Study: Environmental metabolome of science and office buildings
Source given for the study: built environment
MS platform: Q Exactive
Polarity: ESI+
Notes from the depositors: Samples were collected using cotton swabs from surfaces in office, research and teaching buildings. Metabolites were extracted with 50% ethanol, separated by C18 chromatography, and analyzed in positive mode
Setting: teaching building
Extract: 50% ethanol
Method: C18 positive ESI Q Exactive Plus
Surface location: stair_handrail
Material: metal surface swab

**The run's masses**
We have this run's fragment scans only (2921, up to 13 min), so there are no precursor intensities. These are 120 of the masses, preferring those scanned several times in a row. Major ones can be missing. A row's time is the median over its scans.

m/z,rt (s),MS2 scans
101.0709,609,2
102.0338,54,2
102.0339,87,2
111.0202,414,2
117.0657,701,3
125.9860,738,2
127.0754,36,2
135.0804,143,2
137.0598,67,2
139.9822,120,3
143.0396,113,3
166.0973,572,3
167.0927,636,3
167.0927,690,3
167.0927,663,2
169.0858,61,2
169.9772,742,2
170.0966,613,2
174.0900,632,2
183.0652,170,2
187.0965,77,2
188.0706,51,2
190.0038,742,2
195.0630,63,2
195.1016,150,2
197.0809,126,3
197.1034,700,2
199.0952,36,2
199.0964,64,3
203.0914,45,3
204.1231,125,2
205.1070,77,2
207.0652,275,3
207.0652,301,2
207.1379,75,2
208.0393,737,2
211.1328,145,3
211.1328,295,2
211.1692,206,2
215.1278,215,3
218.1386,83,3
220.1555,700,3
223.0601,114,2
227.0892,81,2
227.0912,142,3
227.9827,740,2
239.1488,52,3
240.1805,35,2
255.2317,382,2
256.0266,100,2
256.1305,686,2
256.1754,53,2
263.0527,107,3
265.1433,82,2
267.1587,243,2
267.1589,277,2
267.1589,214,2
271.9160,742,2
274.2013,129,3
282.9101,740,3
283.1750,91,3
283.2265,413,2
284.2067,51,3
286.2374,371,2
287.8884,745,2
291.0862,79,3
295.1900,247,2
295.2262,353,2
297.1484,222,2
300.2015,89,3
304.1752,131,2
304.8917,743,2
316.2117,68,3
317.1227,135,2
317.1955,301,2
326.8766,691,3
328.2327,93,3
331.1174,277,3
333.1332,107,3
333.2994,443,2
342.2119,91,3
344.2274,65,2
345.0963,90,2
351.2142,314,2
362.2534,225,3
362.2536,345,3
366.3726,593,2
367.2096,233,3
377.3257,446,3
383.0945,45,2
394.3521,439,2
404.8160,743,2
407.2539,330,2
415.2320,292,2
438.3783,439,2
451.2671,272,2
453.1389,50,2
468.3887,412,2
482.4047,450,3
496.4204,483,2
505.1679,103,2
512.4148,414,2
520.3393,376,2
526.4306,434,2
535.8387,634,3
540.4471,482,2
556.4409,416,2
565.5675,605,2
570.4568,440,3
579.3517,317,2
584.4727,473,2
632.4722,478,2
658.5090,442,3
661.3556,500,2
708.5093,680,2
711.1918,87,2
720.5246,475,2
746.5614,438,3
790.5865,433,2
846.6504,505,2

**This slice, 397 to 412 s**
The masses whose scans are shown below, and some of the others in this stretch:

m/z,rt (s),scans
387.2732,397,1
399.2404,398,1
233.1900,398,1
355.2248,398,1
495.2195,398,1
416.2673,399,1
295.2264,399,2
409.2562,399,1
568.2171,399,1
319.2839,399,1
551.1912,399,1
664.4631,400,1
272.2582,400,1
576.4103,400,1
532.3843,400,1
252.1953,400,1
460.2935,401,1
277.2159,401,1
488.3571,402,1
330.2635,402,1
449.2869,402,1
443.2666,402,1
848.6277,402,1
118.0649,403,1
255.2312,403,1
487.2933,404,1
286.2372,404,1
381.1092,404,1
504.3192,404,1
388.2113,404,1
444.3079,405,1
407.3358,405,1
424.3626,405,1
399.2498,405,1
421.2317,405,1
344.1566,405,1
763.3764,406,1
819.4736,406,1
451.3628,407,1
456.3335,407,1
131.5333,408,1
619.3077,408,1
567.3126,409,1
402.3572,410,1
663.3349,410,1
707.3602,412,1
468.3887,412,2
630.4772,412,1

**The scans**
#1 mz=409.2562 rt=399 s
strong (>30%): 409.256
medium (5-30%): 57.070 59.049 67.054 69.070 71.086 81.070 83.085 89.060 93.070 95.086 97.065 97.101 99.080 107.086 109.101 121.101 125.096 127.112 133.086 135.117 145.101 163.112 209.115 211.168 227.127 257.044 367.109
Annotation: Ion C21H38NaO6+, likely [M+Na]+ of C21H38O6; structure open. Estimated probability 0.87. Class: Fatty Acyls. Another ion of the same compound would help confirm this.
Annotated peaks:
- 57.070: C4H9+
- 59.049: C3H7O+
- 67.054: C5H7+
- 69.070: C5H9+
- 71.086: C5H11+
- 81.070: C6H9+
- 83.085: C6H11+
- 93.070: C7H9+
- 95.086: C7H11+
- 97.065: C6H9O+
- 97.101: C7H13+
- 99.080: C6H11O+
- 107.086: C8H11+
- 109.101: C8H13+
- 121.101: C9H13+
- 125.096: C8H13O+
- 127.112: C8H15O+
- 135.117: C10H15+
- 145.101: C11H13+
- 163.112: C11H15O+
- 209.115: C10H18NaO3+
- 227.127: C12H19O4+
- 409.256: C21H38NaO6+ (precursor)

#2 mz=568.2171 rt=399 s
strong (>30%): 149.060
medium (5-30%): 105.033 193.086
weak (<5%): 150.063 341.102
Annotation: Ion C30H34NO10+, likely [M+NH4]+ of C30H30O10; structure open. Estimated probability 0.99.
Annotated peaks:
- 105.033: C7H5O+
- 149.060: C9H9O2+
- 193.086: C11H13O3+
Ranked candidates for C30H30O10 [M+NH4]+:
- O=C(OCCOCCOC(=O)c1ccccc1C(=O)OCCOCCOC(=O)c1ccccc1)c1ccccc1 (in silico): 0.19
- something else: 0.81

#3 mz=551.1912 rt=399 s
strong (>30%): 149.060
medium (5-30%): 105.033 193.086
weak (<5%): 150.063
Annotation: Appears at about the same time as scan 2, and the two masses fit one molecule, C30H30O10, as [M+NH4]+ there and [M+H]+ here. So this ion is probably C30H31O10+.
Annotated peaks:
- 105.033: C7H5O+
- 149.060: C9H9O2+
- 193.086: C11H13O3+

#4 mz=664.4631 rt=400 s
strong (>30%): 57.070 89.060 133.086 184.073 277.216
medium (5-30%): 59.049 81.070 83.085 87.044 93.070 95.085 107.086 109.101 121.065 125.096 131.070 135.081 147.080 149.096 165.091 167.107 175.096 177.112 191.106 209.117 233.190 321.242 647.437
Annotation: Formula only (level 4): ion C34H66NO11+; adduct uncertain.
Annotated peaks:
- 57.070: C4H9+
- 59.049: C3H7O+
- 81.070: C6H9+
- 83.085: C6H11+
- 87.044: C4H7O2+
- 89.060: C4H9O2+
- 93.070: C7H9+
- 95.085: C7H11+
- 107.086: C8H11+
- 109.101: C8H13+
- 121.065: C8H9O+
- 125.096: C8H13O+
- 131.070: C6H11O3+
- 133.086: C6H13O3+
- 135.081: C9H11O+
- 147.080: C10H11O+
- 149.096: C10H13O+
- 165.091: C10H13O2+
- 167.107: C10H15O2+
- 175.096: C8H15O4+
- 177.112: C8H17O4+
- 191.106: C12H15O2+
- 209.117: C12H17O3+
- 233.190: C16H25O+
- 277.216: C18H29O2+
- 321.242: C20H33O3+
- 647.437: C34H63O11+ (NH3 lost)

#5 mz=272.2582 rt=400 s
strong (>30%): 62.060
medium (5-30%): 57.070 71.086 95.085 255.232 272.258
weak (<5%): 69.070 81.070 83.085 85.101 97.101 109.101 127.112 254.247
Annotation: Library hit: Myristoyl Ethanolamide; C16H33NO2; [M+H]+; CCCCCCCCCCCCCC(=O)NCCO. The spectrum does not place double bonds or branches. Belongs to Organonitrogen compounds.
Annotated peaks:
- 57.070: C4H9+
- 62.060: C2H8NO+
- 69.070: C5H9+
- 71.086: C5H11+
- 81.070: C6H9+
- 83.085: C6H11+
- 85.101: C6H13+
- 95.085: C7H11+
- 254.247: C16H32NO+ (H2O lost)
- 272.258: C16H34NO2+ (precursor)

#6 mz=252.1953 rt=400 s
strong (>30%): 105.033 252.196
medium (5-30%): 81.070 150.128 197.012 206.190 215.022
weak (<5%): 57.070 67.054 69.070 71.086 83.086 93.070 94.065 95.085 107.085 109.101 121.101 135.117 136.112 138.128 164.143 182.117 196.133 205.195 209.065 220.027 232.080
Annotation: Ion formula C15H26NO2+; adduct and structure open. Estimated probability 0.99.
Annotated peaks:
- 57.070: C4H9+
- 67.054: C5H7+
- 69.070: C5H9+
- 71.086: C5H11+
- 81.070: C6H9+
- 83.086: C6H11+
- 93.070: C7H9+
- 94.065: C6H8N+
- 95.085: C7H11+
- 105.033: C7H5O+
- 107.085: C8H11+
- 109.101: C8H13+
- 121.101: C9H13+
- 135.117: C10H15+
- 136.112: C9H14N+
- 138.128: C9H16N+
- 150.128: C10H16N+
- 164.143: C11H18N+ (C4H8O2 lost)
- 182.117: C10H16NO2+ (C5H10 lost)
- 196.133: C11H18NO2+ (C4H8 lost)
- 206.190: C14H24N+ (CH2O2 lost)
- 252.196: C15H26NO2+ (precursor)

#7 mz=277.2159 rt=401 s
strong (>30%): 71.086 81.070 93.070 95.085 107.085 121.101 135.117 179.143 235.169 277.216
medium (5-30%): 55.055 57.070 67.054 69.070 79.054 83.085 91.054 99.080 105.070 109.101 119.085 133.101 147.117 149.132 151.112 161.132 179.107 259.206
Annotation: Ion formula C18H29O2+; adduct and structure open. May be an in-source fragment. Estimated probability 1.00.
Annotated peaks:
- 55.055: C4H7+
- 57.070: C4H9+
- 67.054: C5H7+
- 69.070: C5H9+
- 71.086: C5H11+
- 79.054: C6H7+
- 81.070: C6H9+
- 83.085: C6H11+
- 91.054: C7H7+
- 93.070: C7H9+
- 95.085: C7H11+
- 99.080: C6H11O+
- 105.070: C8H9+
- 107.085: C8H11+
- 109.101: C8H13+
- 119.085: C9H11+
- 121.101: C9H13+
- 133.101: C10H13+
- 135.117: C10H15+
- 147.117: C11H15+
- 149.132: C11H17+
- 151.112: C10H15O+
- 161.132: C12H17+
- 179.107: C11H15O2+ (C7H14 lost)
- 179.143: C12H19O+ (C6H10O lost)
- 235.169: C15H23O2+ (C3H6 lost)
- 259.206: C18H27O+ (H2O lost)
- 277.216: C18H29O2+ (precursor)

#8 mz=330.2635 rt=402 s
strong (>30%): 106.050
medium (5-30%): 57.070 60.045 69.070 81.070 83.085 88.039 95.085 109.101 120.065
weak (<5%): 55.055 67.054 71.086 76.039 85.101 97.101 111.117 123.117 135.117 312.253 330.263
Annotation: Ion C18H36NO4+, likely [M+H]+ of C18H35NO4; structure open. Estimated probability 0.98. Class: Carboxylic acids and derivatives.
Annotated peaks:
- 57.070: C4H9+
- 60.045: C2H6NO+
- 67.054: C5H7+
- 69.070: C5H9+
- 71.086: C5H11+
- 81.070: C6H9+
- 83.085: C6H11+
- 88.039: C3H6NO2+
- 95.085: C7H11+
- 97.101: C7H13+
- 106.050: C3H8NO3+
- 109.101: C8H13+
- 120.065: C4H10NO3+
- 330.263: C18H36NO4+ (precursor)

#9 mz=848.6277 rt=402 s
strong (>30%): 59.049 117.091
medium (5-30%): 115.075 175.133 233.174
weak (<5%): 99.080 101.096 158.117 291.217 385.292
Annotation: [M+NH4]+ of C42H86O15, probably CC(O)COC(C)COC(C)COC(C)COC(C)COC(C)COC(C)COC(C)COC(C)COC(C)COC(C)COC(C)COC(C)COC(C)CO. Estimated probability 0.79. Class: Organooxygen compounds.
Annotated peaks:
- 59.049: C3H7O+
- 115.075: C6H11O2+
- 117.091: C6H13O2+
- 175.133: C9H19O3+
- 233.174: C12H25O4+
Ranked candidates for C42H86O15 [M+NH4]+:
- CC(O)COC(C)COC(C)COC(C)COC(C)COC(C)COC(C)COC(C)COC(C)COC(C)COC(C)COC(C)COC(C)COC(C)CO: 0.79
- something else: 0.21

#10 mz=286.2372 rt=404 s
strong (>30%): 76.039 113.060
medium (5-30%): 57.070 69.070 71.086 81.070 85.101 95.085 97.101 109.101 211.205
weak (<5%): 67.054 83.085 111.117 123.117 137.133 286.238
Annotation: C16H31NO3, [M+H]+: Gly-C14:0 or an isomer (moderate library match). CCCCCCCCCCCCCC(=O)NCC(=O)O Chain isomers are possible.
Annotated peaks:
- 57.070: C4H9+
- 67.054: C5H7+
- 69.070: C5H9+
- 71.086: C5H11+
- 76.039: C2H6NO2+
- 81.070: C6H9+
- 83.085: C6H11+
- 85.101: C6H13+
- 95.085: C7H11+
- 97.101: C7H13+
- 109.101: C8H13+
- 111.117: C8H15+
- 123.117: C9H15+
- 137.133: C10H17+
- 286.238: C16H32NO3+ (precursor)

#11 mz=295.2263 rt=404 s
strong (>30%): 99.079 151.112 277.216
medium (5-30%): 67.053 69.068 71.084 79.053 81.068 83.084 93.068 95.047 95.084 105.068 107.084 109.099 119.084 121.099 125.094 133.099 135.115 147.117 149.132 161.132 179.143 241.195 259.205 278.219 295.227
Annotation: Ion formula C18H31O3+; adduct and structure open. This scan alone may not settle the call.

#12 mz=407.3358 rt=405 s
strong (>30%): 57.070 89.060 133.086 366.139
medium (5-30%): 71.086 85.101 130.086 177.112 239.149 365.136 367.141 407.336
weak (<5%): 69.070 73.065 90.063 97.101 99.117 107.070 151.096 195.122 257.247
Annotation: [M+H]+ of C22H46O6; a weak lead is CCCCCCC(C)CCCCOCCOCCOCCOCCOCCO or something close to it. Estimated probability 0.52. Class: Organooxygen compounds.
Annotated peaks:
- 57.070: C4H9+
- 71.086: C5H11+
- 73.065: C4H9O+
- 85.101: C6H13+
- 97.101: C7H13+
- 239.149: C10H23O6+
- 407.336: C22H47O6+ (precursor)

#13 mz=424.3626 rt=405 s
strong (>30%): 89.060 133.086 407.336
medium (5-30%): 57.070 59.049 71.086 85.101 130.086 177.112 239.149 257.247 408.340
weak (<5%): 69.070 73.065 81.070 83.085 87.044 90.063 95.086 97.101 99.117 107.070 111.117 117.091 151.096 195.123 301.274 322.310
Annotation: Appears at about the same time as scan 12, and the two masses fit one molecule, C22H46O6, as [M+H]+ there and [M+NH4]+ here. Without that clue: [M+NH4]+ of C22H46O6; a weak lead is Laureth-5, CCCCCCCCCCCCOCCOCCOCCOCCOCCO or something close to it. Estimated probability 0.68. Class: Organooxygen compounds.
Annotated peaks:
- 57.070: C4H9+
- 59.049: C3H7O+
- 71.086: C5H11+
- 73.065: C4H9O+
- 85.101: C6H13+
- 97.101: C7H13+
- 239.149: C10H23O6+
- 407.336: C22H47O6+ (NH3 lost)

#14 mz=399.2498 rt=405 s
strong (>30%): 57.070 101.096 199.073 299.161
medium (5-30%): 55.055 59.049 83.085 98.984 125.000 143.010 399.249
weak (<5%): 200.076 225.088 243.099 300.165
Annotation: [M+H]+ of C18H39O7P, probably Tri(butoxyethyl)phosphate, CCCCOCCOP(=O)(OCCOCCCC)OCCOCCCC. Estimated probability 0.80. Class: Organic phosphoric acids and derivatives.
Annotated peaks:
- 55.055: C4H7+
- 57.070: C4H9+ (piece *CCCC)
- 59.049: C3H7O+
- 83.085: C6H11+
- 98.984: H4O4P+
- 101.096: C6H13O+ (piece *CCOCCCC)
- 125.000: C2H6O4P+
- 143.010: C2H8O5P+
- 199.073: C6H16O5P+
- 299.161: C12H28O6P+ (piece *OP(=O)(OCCOCCCC)OCCOCCCC)
- 399.249: C18H40O7P+ (precursor)
Ranked candidates for C18H39O7P [M+H]+:
- Tri(butoxyethyl)phosphate, CCCCOCCOP(=O)(OCCOCCCC)OCCOCCCC: 0.80
- something else: 0.20

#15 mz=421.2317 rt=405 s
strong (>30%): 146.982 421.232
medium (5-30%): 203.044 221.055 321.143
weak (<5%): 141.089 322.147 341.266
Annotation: Appears at about the same time as scan 14, and together they fit one molecule, C18H39O7P, as [M+H]+ there and [M+Na]+ here. So this ion is probably C18H39NaO7P+.
Annotated peaks:
- 141.089: C6H14NaO2+
- 146.982: C2H5NaO4P+
- 203.044: C6H13NaO4P+
- 221.055: C6H15NaO5P+
- 321.143: C12H27NaO6P+
- 341.266: C18H38NaO4+ (HPO3 lost)
- 421.232: C18H39NaO7P+ (precursor)

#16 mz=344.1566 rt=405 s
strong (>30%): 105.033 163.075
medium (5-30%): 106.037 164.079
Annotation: Tentatively Di(propylene glycol) dibenzoate, CC(COCC(C)OC(=O)c1ccccc1)OC(=O)c1ccccc1 (C20H22O5, [M+H]+). Estimated probability 0.55. Class: Benzene and substituted derivatives. What was isolated is the M+1 isotope of that ion.

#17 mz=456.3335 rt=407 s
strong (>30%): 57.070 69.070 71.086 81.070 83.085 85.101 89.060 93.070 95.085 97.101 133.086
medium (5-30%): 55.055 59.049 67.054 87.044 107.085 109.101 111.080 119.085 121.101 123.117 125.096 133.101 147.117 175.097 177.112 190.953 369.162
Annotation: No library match. No confident formula. Fragments with one fitting formula: 147.117 C11H15+, 133.101 C10H13+, 133.086 C6H13O3+, 125.096 C8H13O+, 123.117 C9H15+, 121.101 C9H13+, 119.085 C9H11+, 111.080 C7H11O+, 109.101 C8H13+, 107.085 C8H11+, 97.101 C7H13+, 95.085 C7H11+, 93.070 C7H9+, 89.060 C4H9O2+, 87.044 C4H7O2+, 85.101 C6H13+, 83.085 C6H11+, 81.070 C6H9+, 71.086 C5H11+, 69.070 C5H9+, 67.054 C5H7+, 59.049 C3H7O+, 57.070 C4H9+, 55.055 C4H7+. Possible markers: 133.086 (polyethylene glycol unit), 89.060 (polyethylene glycol unit).

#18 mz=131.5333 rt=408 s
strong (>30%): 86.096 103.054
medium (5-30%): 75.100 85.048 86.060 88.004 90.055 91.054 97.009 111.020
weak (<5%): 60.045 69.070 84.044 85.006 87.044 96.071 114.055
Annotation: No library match. No confident formula.

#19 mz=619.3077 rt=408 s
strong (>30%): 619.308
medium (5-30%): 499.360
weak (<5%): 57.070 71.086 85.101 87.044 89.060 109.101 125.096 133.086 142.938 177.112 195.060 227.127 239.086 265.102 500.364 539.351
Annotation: Tentative composition C28H52KO12+. Another ion of the same compound would help confirm this.

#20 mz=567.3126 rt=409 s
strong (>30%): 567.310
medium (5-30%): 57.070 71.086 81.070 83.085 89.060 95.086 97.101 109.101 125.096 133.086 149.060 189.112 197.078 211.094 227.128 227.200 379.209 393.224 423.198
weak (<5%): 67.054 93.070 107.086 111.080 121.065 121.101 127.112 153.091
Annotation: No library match. Candidate ion formulas, none certain: C28H48NaO10+ 0.19. Fragments with one fitting formula: 153.091 C9H13O2+, 133.086 C6H13O3+, 127.112 C8H15O+, 125.096 C8H13O+, 121.101 C9H13+, 121.065 C8H9O+, 111.080 C7H11O+, 109.101 C8H13+, 107.086 C8H11+, 97.101 C7H13+, 95.086 C7H11+, 93.070 C7H9+, 89.060 C4H9O2+, 83.085 C6H11+, 81.070 C6H9+, 71.086 C5H11+, 67.054 C5H7+, 57.070 C4H9+. Possible markers: 133.086 (polyethylene glycol unit), 89.060 (polyethylene glycol unit).

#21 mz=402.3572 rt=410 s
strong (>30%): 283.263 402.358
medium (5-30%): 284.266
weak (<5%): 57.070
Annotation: [M]+ of C23H48NO4; a weak lead is 2-hexadecanoyloxyethyl-bis(2-hydroxyethyl)-methylazanium, CCCCCCCCCCCCCCCC(=O)OCC[N+](C)(CCO)CCO or something close to it. Estimated probability 0.70.
Annotated peaks:
- 283.263: C18H35O2+
- 402.358: C23H48NO4+ (precursor)

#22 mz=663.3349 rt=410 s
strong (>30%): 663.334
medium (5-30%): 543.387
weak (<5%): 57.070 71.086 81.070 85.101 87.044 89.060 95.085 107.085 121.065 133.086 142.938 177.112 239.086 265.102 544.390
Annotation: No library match. No confident formula. Fragments with one fitting formula: 133.086 C6H13O3+, 89.060 C4H9O2+, 87.044 C4H7O2+, 85.101 C6H13+, 71.086 C5H11+, 57.070 C4H9+. Possible markers: 133.086 (polyethylene glycol unit), 89.060 (polyethylene glycol unit).

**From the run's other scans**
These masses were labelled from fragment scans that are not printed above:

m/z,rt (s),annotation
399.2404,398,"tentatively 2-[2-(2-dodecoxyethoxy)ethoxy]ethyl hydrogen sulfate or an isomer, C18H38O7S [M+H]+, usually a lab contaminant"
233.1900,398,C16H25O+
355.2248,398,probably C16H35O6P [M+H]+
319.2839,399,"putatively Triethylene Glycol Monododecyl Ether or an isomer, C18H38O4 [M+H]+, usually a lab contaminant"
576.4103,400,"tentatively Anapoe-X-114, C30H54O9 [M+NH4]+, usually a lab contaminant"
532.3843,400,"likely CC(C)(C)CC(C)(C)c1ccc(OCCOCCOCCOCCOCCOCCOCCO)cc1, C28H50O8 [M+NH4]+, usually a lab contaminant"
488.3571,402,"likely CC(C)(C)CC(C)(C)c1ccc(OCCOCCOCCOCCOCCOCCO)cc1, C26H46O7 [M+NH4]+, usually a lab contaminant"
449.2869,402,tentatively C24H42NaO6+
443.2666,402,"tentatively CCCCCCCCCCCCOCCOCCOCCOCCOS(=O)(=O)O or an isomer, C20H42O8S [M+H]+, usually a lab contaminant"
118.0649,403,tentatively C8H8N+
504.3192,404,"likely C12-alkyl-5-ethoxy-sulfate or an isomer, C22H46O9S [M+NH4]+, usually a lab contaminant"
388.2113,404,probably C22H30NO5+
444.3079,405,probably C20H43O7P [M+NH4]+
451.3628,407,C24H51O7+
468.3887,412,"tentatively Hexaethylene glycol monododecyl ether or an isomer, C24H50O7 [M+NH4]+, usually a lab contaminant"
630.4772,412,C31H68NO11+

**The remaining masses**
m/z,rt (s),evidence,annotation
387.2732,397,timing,probably [M+H]+ of the molecule that gives 409.2562 (C21H38O6)
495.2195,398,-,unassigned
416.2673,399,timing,"probably [M+NH4]+ of the molecule that gives 399.2404 (C18H38O7S), usually a lab contaminant"
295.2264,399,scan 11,probably C18H31O3+
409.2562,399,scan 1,probably C21H38O6 [M+Na]+
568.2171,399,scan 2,probably C30H30O10 [M+NH4]+
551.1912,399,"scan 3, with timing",probably [M+H]+ of the molecule that gives 568.2171 (C30H30O10)
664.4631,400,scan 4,C34H66NO11+
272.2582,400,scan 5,"putatively Myristoyl Ethanolamide or an isomer, C16H33NO2 [M+H]+"
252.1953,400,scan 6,C15H26NO2+
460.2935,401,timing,"probably [M+NH4]+ of the molecule that gives 443.2666 (tentatively CCCCCCCCCCCCOCCOCCOCCOCCOS(=O)(=O)O or an isomer), usually a lab contaminant"
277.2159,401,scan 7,C18H29O2+
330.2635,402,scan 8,probably C18H35NO4 [M+H]+
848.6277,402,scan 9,"likely CC(O)COC(C)COC(C)COC(C)COC(C)COC(C)COC(C)COC(C)COC(C)COC(C)COC(C)COC(C)COC(C)COC(C)CO, C42H86O15 [M+NH4]+, usually a lab contaminant"
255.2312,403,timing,probably [M+H-NH3]+ of the molecule that gives 272.2582 (putatively Myristoyl Ethanolamide or an isomer)
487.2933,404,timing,"probably [M+H]+ of the molecule that gives 504.3192 (likely C12-alkyl-5-ethoxy-sulfate or an isomer), usually a lab contaminant"
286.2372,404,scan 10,"tentatively Gly-C14:0 or an isomer, C16H31NO3 [M+H]+"
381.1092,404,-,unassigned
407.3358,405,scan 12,"tentatively CCCCCCC(C)CCCCOCCOCCOCCOCCOCCO or an isomer, C22H46O6 [M+H]+, usually a lab contaminant"
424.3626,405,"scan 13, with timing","tentatively Laureth-5 or an isomer, C22H46O6 [M+NH4]+, usually a lab contaminant, though it may just be [M+NH4]+ of the molecule that gives 407.3358 (tentatively CCCCCCC(C)CCCCOCCOCCOCCOCCOCCO or an isomer), usually a lab contaminant"
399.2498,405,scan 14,"likely Tri(butoxyethyl)phosphate, C18H39O7P [M+H]+, usually a lab contaminant"
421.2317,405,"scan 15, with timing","probably [M+Na]+ of the molecule that gives 399.2498 (likely Tri(butoxyethyl)phosphate), usually a lab contaminant"
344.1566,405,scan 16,perhaps an isotope peak of C20H23O5+
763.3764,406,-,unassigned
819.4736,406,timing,"probably [2M+Na]+ of the molecule that gives 399.2498 (likely Tri(butoxyethyl)phosphate), usually a lab contaminant"
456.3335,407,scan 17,unassigned
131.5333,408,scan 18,unassigned
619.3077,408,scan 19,tentatively C28H52KO12+
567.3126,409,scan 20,unassigned
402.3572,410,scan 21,"tentatively 2-hexadecanoyloxyethyl-bis(2-hydroxyethyl)-methylazanium or an isomer, C23H48NO4 [M]+, usually a lab contaminant"
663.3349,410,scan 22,unassigned
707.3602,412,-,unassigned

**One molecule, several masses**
- At 398 s, 2 masses probably come from one molecule, tentatively 2-[2-(2-dodecoxyethoxy)ethoxy]ethyl hydrogen sulfate or an isomer (C18H38O7S), usually a lab contaminant: 399.2404 [M+H]+ and 416.2673 [M+NH4]+.
- At 399 s, 2 masses probably come from one molecule, C21H38O6: 409.2562 [M+Na]+ and 387.2732 [M+H]+.
- At 399 s, 2 masses probably come from one molecule, C30H30O10: 568.2171 [M+NH4]+ and 551.1912 [M+H]+.
- At 400 s, 2 masses probably come from one molecule, putatively Myristoyl Ethanolamide or an isomer (C16H33NO2): 272.2582 [M+H]+ and 255.2312 [M+H-NH3]+.
- At 402 s, 2 masses probably come from one molecule, tentatively CCCCCCCCCCCCOCCOCCOCCOCCOS(=O)(=O)O or an isomer (C20H42O8S), usually a lab contaminant: 443.2666 [M+H]+ and 460.2935 [M+NH4]+.
- At 404 s, 2 masses probably come from one molecule, likely C12-alkyl-5-ethoxy-sulfate or an isomer (C22H46O9S), usually a lab contaminant: 504.3192 [M+NH4]+ and 487.2933 [M+H]+.
- At 405 s, 3 masses probably come from one molecule, likely Tri(butoxyethyl)phosphate (C18H39O7P), usually a lab contaminant: 399.2498 [M+H]+, 421.2317 [M+Na]+ and 819.4736 [2M+Na]+.